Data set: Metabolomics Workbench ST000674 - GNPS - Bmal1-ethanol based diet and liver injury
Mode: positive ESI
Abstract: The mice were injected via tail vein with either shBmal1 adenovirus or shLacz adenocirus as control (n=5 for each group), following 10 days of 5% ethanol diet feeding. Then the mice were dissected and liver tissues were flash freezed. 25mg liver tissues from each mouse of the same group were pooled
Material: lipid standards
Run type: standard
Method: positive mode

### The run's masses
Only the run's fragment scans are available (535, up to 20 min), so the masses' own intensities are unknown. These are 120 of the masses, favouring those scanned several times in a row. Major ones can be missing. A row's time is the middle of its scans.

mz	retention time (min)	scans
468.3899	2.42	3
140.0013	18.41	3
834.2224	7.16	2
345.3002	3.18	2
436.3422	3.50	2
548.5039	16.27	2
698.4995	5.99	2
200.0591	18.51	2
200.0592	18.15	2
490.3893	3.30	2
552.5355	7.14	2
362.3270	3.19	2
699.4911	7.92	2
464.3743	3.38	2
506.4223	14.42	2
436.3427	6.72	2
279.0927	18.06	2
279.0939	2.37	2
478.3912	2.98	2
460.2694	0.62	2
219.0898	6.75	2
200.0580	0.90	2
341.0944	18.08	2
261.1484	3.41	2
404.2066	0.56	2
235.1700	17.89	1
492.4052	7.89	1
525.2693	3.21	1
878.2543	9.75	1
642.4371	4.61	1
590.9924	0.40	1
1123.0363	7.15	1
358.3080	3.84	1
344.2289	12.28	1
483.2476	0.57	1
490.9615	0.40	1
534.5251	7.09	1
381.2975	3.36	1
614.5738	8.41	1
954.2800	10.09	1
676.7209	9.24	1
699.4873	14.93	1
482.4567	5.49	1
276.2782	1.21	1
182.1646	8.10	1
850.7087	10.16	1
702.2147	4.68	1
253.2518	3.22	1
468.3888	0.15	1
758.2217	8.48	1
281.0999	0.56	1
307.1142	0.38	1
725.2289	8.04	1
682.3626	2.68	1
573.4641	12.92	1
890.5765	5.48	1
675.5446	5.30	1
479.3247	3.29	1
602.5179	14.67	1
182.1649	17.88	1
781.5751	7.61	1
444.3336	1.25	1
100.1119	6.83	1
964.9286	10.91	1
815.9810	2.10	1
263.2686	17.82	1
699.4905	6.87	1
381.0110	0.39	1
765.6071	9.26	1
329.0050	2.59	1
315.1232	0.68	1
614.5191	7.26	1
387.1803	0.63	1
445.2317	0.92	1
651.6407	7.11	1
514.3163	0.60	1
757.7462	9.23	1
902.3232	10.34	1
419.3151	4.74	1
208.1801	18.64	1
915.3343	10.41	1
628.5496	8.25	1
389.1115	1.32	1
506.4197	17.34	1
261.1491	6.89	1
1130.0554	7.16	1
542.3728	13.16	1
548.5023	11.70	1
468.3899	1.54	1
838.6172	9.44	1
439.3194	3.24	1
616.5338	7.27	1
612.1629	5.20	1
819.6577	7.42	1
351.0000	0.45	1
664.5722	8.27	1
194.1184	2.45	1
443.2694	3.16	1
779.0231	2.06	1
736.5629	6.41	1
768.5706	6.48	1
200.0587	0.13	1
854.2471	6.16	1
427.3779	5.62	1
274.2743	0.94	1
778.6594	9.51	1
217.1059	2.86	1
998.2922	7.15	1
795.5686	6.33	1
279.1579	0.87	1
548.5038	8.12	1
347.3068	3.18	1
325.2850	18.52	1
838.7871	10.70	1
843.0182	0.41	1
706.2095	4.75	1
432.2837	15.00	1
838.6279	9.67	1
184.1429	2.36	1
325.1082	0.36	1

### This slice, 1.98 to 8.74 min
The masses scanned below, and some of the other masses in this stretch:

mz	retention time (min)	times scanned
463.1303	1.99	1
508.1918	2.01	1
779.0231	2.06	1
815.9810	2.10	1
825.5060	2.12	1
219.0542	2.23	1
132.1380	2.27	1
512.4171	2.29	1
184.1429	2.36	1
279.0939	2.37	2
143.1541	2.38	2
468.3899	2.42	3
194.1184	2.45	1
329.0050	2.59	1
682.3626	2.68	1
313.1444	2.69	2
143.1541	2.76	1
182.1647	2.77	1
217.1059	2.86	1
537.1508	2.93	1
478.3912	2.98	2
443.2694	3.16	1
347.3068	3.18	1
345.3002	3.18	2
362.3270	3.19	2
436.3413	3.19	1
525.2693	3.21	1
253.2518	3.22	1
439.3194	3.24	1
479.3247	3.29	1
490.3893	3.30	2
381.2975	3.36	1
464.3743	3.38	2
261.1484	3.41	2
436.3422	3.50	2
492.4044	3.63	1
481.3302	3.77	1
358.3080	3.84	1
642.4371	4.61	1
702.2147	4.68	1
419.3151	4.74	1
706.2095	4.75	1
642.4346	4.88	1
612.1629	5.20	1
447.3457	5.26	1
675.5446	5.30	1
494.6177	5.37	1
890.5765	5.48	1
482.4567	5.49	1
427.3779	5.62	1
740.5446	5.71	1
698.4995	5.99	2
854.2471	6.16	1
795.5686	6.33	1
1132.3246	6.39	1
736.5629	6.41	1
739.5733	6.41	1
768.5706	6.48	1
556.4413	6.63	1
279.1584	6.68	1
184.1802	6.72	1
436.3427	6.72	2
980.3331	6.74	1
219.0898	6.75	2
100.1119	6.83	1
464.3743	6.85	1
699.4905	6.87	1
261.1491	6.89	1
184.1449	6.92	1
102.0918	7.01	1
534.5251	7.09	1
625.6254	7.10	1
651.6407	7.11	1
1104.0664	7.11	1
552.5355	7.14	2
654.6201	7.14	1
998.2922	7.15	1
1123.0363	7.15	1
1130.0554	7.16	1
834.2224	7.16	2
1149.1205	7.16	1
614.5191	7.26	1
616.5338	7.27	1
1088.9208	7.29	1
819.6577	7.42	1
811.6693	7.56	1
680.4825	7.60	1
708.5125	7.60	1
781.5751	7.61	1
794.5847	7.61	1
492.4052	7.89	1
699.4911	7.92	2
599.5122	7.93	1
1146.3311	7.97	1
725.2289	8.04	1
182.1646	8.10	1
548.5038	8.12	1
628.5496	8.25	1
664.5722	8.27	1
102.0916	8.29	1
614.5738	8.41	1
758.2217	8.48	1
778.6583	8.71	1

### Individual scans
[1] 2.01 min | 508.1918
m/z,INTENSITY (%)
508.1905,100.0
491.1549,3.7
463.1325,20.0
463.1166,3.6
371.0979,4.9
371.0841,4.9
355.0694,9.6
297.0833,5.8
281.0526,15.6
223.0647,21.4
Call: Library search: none. No formula scored well. Mass differences fit C2H7N to 463.1325.

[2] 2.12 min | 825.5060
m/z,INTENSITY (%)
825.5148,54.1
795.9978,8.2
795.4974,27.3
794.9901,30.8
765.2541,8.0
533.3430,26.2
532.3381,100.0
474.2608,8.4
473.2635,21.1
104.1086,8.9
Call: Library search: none. No formula scored well. Mass differences fit CH2O to 795.4974. Fragments with one fitting formula: 104.1086 C5H14NO+.

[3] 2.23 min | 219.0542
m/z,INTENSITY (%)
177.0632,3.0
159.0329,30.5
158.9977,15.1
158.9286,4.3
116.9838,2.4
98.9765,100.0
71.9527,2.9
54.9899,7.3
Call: Likely metal adduct ion.

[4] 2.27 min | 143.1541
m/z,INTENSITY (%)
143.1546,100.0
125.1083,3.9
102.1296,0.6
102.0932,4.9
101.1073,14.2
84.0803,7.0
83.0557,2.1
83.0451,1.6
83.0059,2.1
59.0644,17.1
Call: C8H19N2+; most likely C8H18N2 as [M+H]+. No structure assigned.

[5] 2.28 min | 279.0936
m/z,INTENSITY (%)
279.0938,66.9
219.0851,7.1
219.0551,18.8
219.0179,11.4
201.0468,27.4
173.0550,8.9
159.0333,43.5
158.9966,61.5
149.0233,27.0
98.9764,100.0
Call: Likely metal adduct ion.

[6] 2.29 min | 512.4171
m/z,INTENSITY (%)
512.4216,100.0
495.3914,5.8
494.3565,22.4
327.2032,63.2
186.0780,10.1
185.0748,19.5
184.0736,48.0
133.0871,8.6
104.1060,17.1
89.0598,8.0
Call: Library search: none. No formula scored well. Fragments with one fitting formula: 104.1060 C5H14NO+, 89.0598 C4H9O2+. Possible markers: 104.1060 (choline).

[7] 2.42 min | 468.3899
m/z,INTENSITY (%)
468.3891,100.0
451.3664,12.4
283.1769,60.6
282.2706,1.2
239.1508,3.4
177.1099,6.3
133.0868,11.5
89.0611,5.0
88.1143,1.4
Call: Tentatively Hexaethylene glycol monododecyl ether, CCCCCCCCCCCCOCCOCCOCCOCCOCCOCCO or a related isomer (C24H50O7, [M+NH4]+). Class: Organooxygen compounds.
Fragment ions:
239.1508: C10H23O6+
283.1769: C12H27O7+
451.3664: C24H51O7+ (NH3 lost)
468.3891: precursor
Candidates for C24H50O7 [M+NH4]+, with the chance of each:
Hexaethylene glycol monododecyl ether, CCCCCCCCCCCCOCCOCCOCCOCCOCCOCCO (0.27)
CCCCCCCCCCC(C)OCCOCCOCCOCCOCCOCCO (in silico) (0.04)
CCCCCCCC(CCCC)OCCOCCOCCOCCOCCOCCO (0.03)
something else (0.66)

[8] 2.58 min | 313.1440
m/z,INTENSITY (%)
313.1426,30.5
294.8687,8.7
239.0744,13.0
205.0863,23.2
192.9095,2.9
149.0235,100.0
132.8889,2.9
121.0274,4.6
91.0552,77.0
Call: [M+H]+ of C19H20O4; probably Benzyl butyl phthalate, CCCCOC(=O)c1ccccc1C(=O)OCc1ccccc1 or a near isomer. Class: Benzene and substituted derivatives.
Fragment ions:
91.0552: C7H7+
121.0274: C7H5O2+
149.0235: C8H5O3+
205.0863: C12H13O3+
313.1426: precursor
Candidates for C19H20O4 [M+H]+, with the chance of each:
Benzyl butyl phthalate, CCCCOC(=O)c1ccccc1C(=O)OCc1ccccc1 (0.45)
something else (0.55)

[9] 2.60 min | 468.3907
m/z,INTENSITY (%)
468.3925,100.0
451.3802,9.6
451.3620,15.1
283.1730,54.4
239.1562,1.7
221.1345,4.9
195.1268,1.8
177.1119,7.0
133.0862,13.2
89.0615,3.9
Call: Tentatively Hexaethylene glycol monododecyl ether, CCCCCCCCCCCCOCCOCCOCCOCCOCCOCCO or a related isomer (C24H50O7, [M+NH4]+). Class: Organooxygen compounds.
Fragment ions:
283.1730: C12H27O7+
451.3620: C24H51O7+ (NH3 lost)
468.3925: precursor
Candidates for C24H50O7 [M+NH4]+, with the chance of each:
Hexaethylene glycol monododecyl ether, CCCCCCCCCCCCOCCOCCOCCOCCOCCOCCO (0.27)
CCCCCCCCCCC(C)OCCOCCOCCOCCOCCOCCO (in silico) (0.04)
CCCCCCCC(CCCC)OCCOCCOCCOCCOCCOCCO (0.03)
something else (0.66)

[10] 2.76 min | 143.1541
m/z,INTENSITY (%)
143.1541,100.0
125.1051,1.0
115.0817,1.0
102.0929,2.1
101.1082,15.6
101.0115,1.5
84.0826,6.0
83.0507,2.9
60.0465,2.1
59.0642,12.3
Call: C8H19N2+; most likely C8H18N2 as [M+H]+. No structure assigned. Class: Organonitrogen compounds.
Fragment ions:
84.0826: C5H10N+ (C3H9N lost)
101.1082: C5H13N2+ (C3H6 lost)
143.1541: precursor
Candidates for C8H18N2 [M+H]+, with the chance of each:
N,N'-di(propan-2-yl)ethene-1,2-diamine, CC(C)NC=CNC(C)C (0.06)
N,N'-di(propan-2-yl)ethanimidamide, CC(=NC(C)C)NC(C)C (0.06)
something else (0.88)

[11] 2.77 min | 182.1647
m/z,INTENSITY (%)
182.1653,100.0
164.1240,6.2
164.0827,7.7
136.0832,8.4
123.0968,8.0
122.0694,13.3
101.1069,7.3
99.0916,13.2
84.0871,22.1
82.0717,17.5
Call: Tentative composition C10H20N3+. This scan alone may not settle the call.

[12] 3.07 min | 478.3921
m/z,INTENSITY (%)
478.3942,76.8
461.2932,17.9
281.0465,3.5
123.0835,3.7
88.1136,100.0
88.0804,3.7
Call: Tentative composition C29H52NO4+. This scan alone may not settle the call.
Fragment ions:
88.1136: C5H14N+
478.3942: precursor

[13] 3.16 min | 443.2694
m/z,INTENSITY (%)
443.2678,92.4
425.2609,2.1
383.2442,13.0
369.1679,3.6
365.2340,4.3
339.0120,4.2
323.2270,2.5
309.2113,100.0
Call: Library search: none. Formula candidates: C21H39N4O4S+, score 0.14.

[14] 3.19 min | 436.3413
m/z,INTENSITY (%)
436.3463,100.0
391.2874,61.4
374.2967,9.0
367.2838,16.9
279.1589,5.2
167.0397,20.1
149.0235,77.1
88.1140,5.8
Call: C26H46NO4+; most likely C26H42O4 as [M+NH4]+. No structure assigned. Class: Benzene and substituted derivatives.
Fragment ions:
149.0235: C8H5O3+
279.1589: C16H23O4+
367.2838: C22H39O4+ (C4H7N lost)
391.2874: C24H39O4+ (C2H7N lost)
436.3463: precursor

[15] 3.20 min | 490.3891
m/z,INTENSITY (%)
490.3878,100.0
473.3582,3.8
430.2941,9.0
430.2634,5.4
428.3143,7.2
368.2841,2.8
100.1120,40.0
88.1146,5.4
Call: Tentative composition C30H52NO4+. This scan alone may not settle the call.
Fragment ions:
100.1120: C6H14N+
368.2841: C21H38NO4+
428.3143: C27H42NO3+
473.3582: C30H49O4+ (NH3 lost)
490.3878: precursor

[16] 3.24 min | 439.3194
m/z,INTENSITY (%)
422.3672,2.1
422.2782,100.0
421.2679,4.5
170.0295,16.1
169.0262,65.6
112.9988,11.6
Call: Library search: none. Formula candidates: C22H48O6P+, score 0.14.

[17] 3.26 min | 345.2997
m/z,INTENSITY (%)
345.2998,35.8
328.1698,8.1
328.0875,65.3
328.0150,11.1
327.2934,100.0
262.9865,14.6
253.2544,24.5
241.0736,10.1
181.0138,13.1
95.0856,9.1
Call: C20H41O4+; most likely C20H40O4 as [M+H]+. No structure assigned. Class: Glycerolipids.
Fragment ions:
95.0856: C7H11+
253.2544: C17H33O+ (C3H8O3 lost)
327.2934: C20H39O3+ (H2O lost)
345.2998: precursor

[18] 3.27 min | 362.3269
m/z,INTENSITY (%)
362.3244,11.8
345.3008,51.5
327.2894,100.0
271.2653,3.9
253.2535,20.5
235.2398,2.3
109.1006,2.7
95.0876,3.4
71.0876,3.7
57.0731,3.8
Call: Comes out with scan 17, and the two masses fit one molecule, C20H40O4, as [M+H]+ there and [M+NH4]+ here. Likely the lipid MG 17:0 (C20H40O4, [M+NH4]+).
Fragment ions:
253.2535: C17H33O+
327.2894: C20H39O3+ (H2O + NH3 lost)
345.3008: C20H41O4+ (NH3 lost)
362.3244: precursor

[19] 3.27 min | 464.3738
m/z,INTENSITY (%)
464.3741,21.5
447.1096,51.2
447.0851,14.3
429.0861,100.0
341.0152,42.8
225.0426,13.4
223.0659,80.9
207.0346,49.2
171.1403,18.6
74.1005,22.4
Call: Likely siloxane background ion.

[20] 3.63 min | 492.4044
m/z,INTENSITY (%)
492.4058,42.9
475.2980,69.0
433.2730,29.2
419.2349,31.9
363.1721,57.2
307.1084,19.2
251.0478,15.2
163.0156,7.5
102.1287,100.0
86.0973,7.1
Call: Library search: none. No formula scored well. Fragments with one fitting formula: 102.1287 C6H16N+, 86.0973 C5H12N+.

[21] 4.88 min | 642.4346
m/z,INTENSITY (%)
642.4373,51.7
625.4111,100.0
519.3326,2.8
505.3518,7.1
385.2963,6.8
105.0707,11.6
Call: Tentative composition C38H60NO7+.
Fragment ions:
105.0707: C8H9+
385.2963: C22H41O5+
505.3518: C30H49O6+
625.4111: C38H57O7+ (NH3 lost)
642.4373: precursor
Candidates for C38H56O7 [M+NH4]+, with the chance of each:
CCCCCCCCCCCCCCCC(=O)OCC(O)C1OC(c2ccc(C)cc2)OC2COC(c3ccc(C)cc3)OC21 (in silico) (0.10)
something else (0.90)

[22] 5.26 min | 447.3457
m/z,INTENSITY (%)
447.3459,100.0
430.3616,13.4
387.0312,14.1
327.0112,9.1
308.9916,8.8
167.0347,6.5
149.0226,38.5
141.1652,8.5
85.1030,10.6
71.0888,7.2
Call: C28H47O4+; most likely C28H46O4 as [M+H]+. No structure assigned. Class: Benzene and substituted derivatives.
Fragment ions:
85.1030: C6H13+
141.1652: C10H21+
149.0226: C8H5O3+
167.0347: C8H7O4+
447.3459: precursor

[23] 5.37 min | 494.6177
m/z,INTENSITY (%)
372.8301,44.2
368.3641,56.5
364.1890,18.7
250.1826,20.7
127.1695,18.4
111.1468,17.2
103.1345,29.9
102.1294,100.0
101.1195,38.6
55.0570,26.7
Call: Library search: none. No formula scored well. Fragments with one fitting formula: 102.1294 C6H16N+.

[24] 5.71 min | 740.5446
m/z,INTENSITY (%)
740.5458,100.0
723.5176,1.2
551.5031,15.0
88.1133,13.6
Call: Tentative composition C38H79NO10P+.
Fragment ions:
551.5031: C35H67O4+
723.5176: C38H76O10P+ (NH3 lost)
740.5458: precursor

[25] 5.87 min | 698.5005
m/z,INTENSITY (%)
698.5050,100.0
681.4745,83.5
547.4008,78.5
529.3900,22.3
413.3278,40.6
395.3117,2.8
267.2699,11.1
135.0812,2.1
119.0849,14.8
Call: Tentative composition C42H68NO7+.
Fragment ions:
119.0849: C9H11+
267.2699: C18H35O+
413.3278: C24H45O5+
529.3900: C33H53O5+
547.4008: C33H55O6+
681.4745: C42H65O7+ (NH3 lost)
698.5050: precursor
Candidates for C42H64O7 [M+NH4]+, with the chance of each:
CCCCCCCCCCCCCCCCCC(=O)OCC(O)C1OC(c2ccc(C)c(C)c2)OC2COC(c3ccc(C)c(C)c3)OC21 (0.23)
something else (0.77)

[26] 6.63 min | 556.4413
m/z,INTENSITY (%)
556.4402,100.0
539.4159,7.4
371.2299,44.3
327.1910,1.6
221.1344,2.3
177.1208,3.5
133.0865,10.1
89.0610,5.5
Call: Tentatively Octaethylene glycol monododecyl ether, CCCCCCCCCCCCOCCOCCOCCOCCOCCOCCOCCOCCO or a related isomer (C28H58O9, [M+NH4]+). Class: Organooxygen compounds.
Fragment ions:
89.0610: C4H9O2+
133.0865: C6H13O3+
221.1344: C17H17+
371.2299: C16H35O9+
539.4159: C28H59O9+ (NH3 lost)
556.4402: precursor
Candidates for C28H58O9 [M+NH4]+, with the chance of each:
Octaethylene glycol monododecyl ether, CCCCCCCCCCCCOCCOCCOCCOCCOCCOCCOCCOCCO (0.41)
something else (0.59)

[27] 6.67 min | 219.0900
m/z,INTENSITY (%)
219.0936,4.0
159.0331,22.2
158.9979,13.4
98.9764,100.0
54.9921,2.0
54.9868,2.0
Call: Likely metal adduct ion.

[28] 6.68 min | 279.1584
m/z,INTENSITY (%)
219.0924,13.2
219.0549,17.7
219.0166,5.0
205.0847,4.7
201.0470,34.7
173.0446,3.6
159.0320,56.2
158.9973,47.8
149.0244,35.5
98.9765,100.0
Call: Reads as calcium adduct ion (CaC10H27N2O4+).

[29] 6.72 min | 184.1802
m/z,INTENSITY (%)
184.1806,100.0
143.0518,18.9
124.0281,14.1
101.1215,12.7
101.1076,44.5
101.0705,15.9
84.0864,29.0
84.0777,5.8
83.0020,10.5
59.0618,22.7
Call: Tentative composition C10H22N3+.

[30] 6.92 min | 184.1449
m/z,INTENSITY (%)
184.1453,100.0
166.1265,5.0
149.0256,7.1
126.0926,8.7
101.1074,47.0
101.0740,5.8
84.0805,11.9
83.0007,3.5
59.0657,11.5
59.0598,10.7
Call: C9H18N3O+; most likely C9H17N3O as [M+H]+. No structure assigned.
Fragment ions:
59.0598: C2H7N2+
84.0805: C5H10N+
101.1074: C5H13N2+ (C4H5NO lost)
126.0926: C7H12NO+ (C2H6N2 lost)
184.1453: precursor

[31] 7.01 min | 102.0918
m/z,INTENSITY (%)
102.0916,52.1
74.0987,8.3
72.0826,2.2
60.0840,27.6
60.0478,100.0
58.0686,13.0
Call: Tentative composition C5H12NO+.

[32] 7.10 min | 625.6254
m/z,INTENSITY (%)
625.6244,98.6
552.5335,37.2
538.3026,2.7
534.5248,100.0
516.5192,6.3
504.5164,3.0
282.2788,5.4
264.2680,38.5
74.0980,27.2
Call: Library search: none. Formula candidates: C39H81N2O3+, score 0.34. Fragments with one fitting formula: 74.0980 C4H12N+.

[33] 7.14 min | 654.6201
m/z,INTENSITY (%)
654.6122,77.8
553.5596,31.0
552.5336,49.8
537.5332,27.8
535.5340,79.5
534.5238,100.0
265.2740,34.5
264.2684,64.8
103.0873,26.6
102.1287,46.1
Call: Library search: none. No formula scored well. Fragments with one fitting formula: 103.0873 C4H11N2O+, 102.1287 C6H16N+.

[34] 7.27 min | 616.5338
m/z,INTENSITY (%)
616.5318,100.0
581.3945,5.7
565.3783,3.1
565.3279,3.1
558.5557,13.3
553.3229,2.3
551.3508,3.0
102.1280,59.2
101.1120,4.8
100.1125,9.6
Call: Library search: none. No formula scored well. Fragments with one fitting formula: 102.1280 C6H16N+, 100.1125 C6H14N+.

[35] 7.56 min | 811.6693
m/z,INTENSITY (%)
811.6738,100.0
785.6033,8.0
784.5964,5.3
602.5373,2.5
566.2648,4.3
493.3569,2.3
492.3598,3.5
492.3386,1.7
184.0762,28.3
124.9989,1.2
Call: C47H92N2O6P+; most likely C47H91N2O6P as [M+H]+. No structure assigned. Class: Sphingolipids.
Fragment ions:
184.0762: C12H10NO+
811.6738: precursor

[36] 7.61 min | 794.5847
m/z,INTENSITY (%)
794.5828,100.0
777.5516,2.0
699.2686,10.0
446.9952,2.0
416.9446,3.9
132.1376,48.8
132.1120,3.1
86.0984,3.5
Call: Tentative composition C44H86KNO6P+. Another ion of the same compound would help confirm this.
Fragment ions:
132.1376: C7H18NO+
777.5516: C44H83KO6P+ (NH3 lost)
794.5828: precursor

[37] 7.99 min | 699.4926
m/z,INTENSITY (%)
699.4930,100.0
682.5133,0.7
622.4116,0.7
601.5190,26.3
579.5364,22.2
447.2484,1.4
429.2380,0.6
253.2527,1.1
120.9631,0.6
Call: C37H73NaO8P+; most likely C37H73O8P as [M+Na]+. No structure assigned. Class: Glycerophospholipids. This scan alone may not settle the call.
Fragment ions:
253.2527: C17H33O+
579.5364: C35H72NaO4+
601.5190: C37H70NaO4+ (H3PO4 lost)
699.4930: precursor

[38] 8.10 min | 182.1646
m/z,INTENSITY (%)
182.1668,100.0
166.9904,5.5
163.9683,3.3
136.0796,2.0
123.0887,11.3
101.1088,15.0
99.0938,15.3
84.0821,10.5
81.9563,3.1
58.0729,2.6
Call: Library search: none. No formula scored well. Fragments with one fitting formula: 101.1088 C5H13N2+, 84.0821 C5H10N+. Possible markers: 84.0821 (lysine or pipecolate immonium).

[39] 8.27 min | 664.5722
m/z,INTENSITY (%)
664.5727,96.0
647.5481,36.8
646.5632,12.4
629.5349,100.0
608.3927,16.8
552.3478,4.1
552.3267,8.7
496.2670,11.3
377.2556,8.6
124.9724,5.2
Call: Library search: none. Formula candidates: C37H78NO8+, score 0.79. Assuming C37H78NO8+: assigned product ions: 647.5481 C37H75O8+, 646.5632 C37H76NO7+, 629.5349 C37H73O7+. Mass differences fit NH3 to 647.5481, H2O to 646.5632, H2O + NH3 to 629.5349.

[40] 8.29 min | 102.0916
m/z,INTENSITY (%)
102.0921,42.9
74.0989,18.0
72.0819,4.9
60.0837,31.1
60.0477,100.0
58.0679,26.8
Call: Tentative composition C5H12NO+.

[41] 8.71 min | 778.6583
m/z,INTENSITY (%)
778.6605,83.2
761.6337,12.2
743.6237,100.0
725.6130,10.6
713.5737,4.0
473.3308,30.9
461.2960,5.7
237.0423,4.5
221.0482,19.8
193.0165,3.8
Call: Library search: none. No formula scored well. Mass differences fit NH3 to 761.6337, H2O + NH3 to 743.6237.

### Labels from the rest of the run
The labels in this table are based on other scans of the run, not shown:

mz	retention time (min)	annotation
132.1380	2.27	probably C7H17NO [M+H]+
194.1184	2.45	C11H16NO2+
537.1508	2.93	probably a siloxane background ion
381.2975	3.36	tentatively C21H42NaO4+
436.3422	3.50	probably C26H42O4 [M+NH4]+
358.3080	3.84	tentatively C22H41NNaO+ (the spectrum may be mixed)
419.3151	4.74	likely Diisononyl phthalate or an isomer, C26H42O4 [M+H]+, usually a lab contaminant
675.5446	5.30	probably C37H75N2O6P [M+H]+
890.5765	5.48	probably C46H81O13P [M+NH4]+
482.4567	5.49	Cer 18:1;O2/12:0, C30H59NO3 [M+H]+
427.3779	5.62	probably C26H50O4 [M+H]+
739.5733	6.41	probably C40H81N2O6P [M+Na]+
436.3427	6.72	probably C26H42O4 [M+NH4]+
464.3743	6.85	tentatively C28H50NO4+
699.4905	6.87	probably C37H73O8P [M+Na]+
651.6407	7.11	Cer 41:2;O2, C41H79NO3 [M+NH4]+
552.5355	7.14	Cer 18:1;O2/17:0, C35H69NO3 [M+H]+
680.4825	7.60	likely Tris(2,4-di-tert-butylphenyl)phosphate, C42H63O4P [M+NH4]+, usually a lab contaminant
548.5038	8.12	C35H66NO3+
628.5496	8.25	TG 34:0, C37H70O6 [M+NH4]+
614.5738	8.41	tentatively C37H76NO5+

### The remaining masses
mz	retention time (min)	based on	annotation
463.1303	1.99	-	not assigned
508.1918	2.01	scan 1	not assigned
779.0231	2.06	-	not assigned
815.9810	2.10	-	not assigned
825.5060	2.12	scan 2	not assigned
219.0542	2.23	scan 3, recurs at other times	probably a metal adduct ion (perhaps background, or a peak's tail)
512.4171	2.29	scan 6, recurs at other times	not assigned (perhaps background, or a peak's tail)
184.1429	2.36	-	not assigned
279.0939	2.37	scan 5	probably a metal adduct ion
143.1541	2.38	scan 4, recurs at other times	probably C8H18N2 [M+H]+ (perhaps background, or a peak's tail)
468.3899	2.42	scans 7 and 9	tentatively Hexaethylene glycol monododecyl ether or an isomer, C24H50O7 [M+NH4]+, usually a lab contaminant
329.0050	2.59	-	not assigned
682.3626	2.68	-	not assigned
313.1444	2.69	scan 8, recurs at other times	likely Benzyl butyl phthalate or an isomer, C19H20O4 [M+H]+, usually a lab contaminant (perhaps background, or a peak's tail)
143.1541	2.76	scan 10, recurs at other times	probably C8H18N2 [M+H]+ (perhaps background, or a peak's tail)
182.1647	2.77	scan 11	tentatively C10H20N3+
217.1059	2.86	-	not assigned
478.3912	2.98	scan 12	tentatively C29H52NO4+
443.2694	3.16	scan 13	not assigned
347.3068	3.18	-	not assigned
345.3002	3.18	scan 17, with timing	probably [M+H]+ of the molecule that gives 362.3270 (likely MG 17:0)
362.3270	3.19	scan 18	likely MG 17:0, C20H40O4 [M+NH4]+
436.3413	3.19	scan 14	probably C26H42O4 [M+NH4]+
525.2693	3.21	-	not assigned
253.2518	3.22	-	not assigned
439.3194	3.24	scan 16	not assigned
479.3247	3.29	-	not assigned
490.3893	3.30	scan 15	tentatively C30H52NO4+
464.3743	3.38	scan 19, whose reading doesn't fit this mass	not assigned
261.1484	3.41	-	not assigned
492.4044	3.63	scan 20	not assigned
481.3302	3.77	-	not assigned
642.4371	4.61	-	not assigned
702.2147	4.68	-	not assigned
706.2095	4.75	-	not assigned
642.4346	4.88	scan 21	tentatively C38H60NO7+
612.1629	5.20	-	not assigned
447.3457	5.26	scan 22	probably C28H46O4 [M+H]+
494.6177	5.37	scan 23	not assigned
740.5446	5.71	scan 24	tentatively C38H79NO10P+
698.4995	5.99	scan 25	tentatively C42H68NO7+
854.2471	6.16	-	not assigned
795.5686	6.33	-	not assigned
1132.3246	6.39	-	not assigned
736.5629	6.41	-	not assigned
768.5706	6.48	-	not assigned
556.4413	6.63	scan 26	tentatively Octaethylene glycol monododecyl ether or an isomer, C28H58O9 [M+NH4]+, usually a lab contaminant
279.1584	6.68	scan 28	probably a calcium adduct ion
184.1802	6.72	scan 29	tentatively C10H22N3+
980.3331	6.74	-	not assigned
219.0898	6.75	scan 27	probably a metal adduct ion
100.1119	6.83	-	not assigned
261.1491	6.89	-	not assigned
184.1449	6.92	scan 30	probably C9H17N3O [M+H]+
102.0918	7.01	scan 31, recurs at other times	tentatively C5H12NO+ (perhaps background, or a peak's tail)
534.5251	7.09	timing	probably [M+H-H2O]+ of the molecule that gives 552.5355 (Cer 18:1;O2/17:0)
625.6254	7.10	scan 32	not assigned
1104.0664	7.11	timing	probably [2M+H]+ of the molecule that gives 552.5355 (Cer 18:1;O2/17:0)
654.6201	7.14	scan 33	not assigned
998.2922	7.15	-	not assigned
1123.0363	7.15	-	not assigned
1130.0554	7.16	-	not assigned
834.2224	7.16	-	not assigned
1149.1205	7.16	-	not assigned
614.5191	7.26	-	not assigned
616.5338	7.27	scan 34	not assigned
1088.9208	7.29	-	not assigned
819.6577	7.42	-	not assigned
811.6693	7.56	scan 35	probably C47H91N2O6P [M+H]+
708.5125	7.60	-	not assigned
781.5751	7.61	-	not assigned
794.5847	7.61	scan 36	tentatively C44H86KNO6P+
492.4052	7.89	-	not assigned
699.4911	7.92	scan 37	probably C37H73O8P [M+Na]+
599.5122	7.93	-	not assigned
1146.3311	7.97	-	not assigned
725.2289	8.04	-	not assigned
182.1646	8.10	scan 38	not assigned
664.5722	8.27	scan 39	not assigned
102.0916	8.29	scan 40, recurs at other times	tentatively C5H12NO+ (perhaps background, or a peak's tail)
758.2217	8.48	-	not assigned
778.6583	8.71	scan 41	not assigned

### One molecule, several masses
- At 3.19 min, 2 masses probably come from one molecule, likely MG 17:0 (C20H40O4): 362.3270 [M+NH4]+ and 345.3002 [M+H]+.
- At 7.14 min, 3 masses probably come from one molecule, Cer 18:1;O2/17:0 (C35H69NO3): 552.5355 [M+H]+, 534.5251 [M+H-H2O]+ and 1104.0664 [2M+H]+.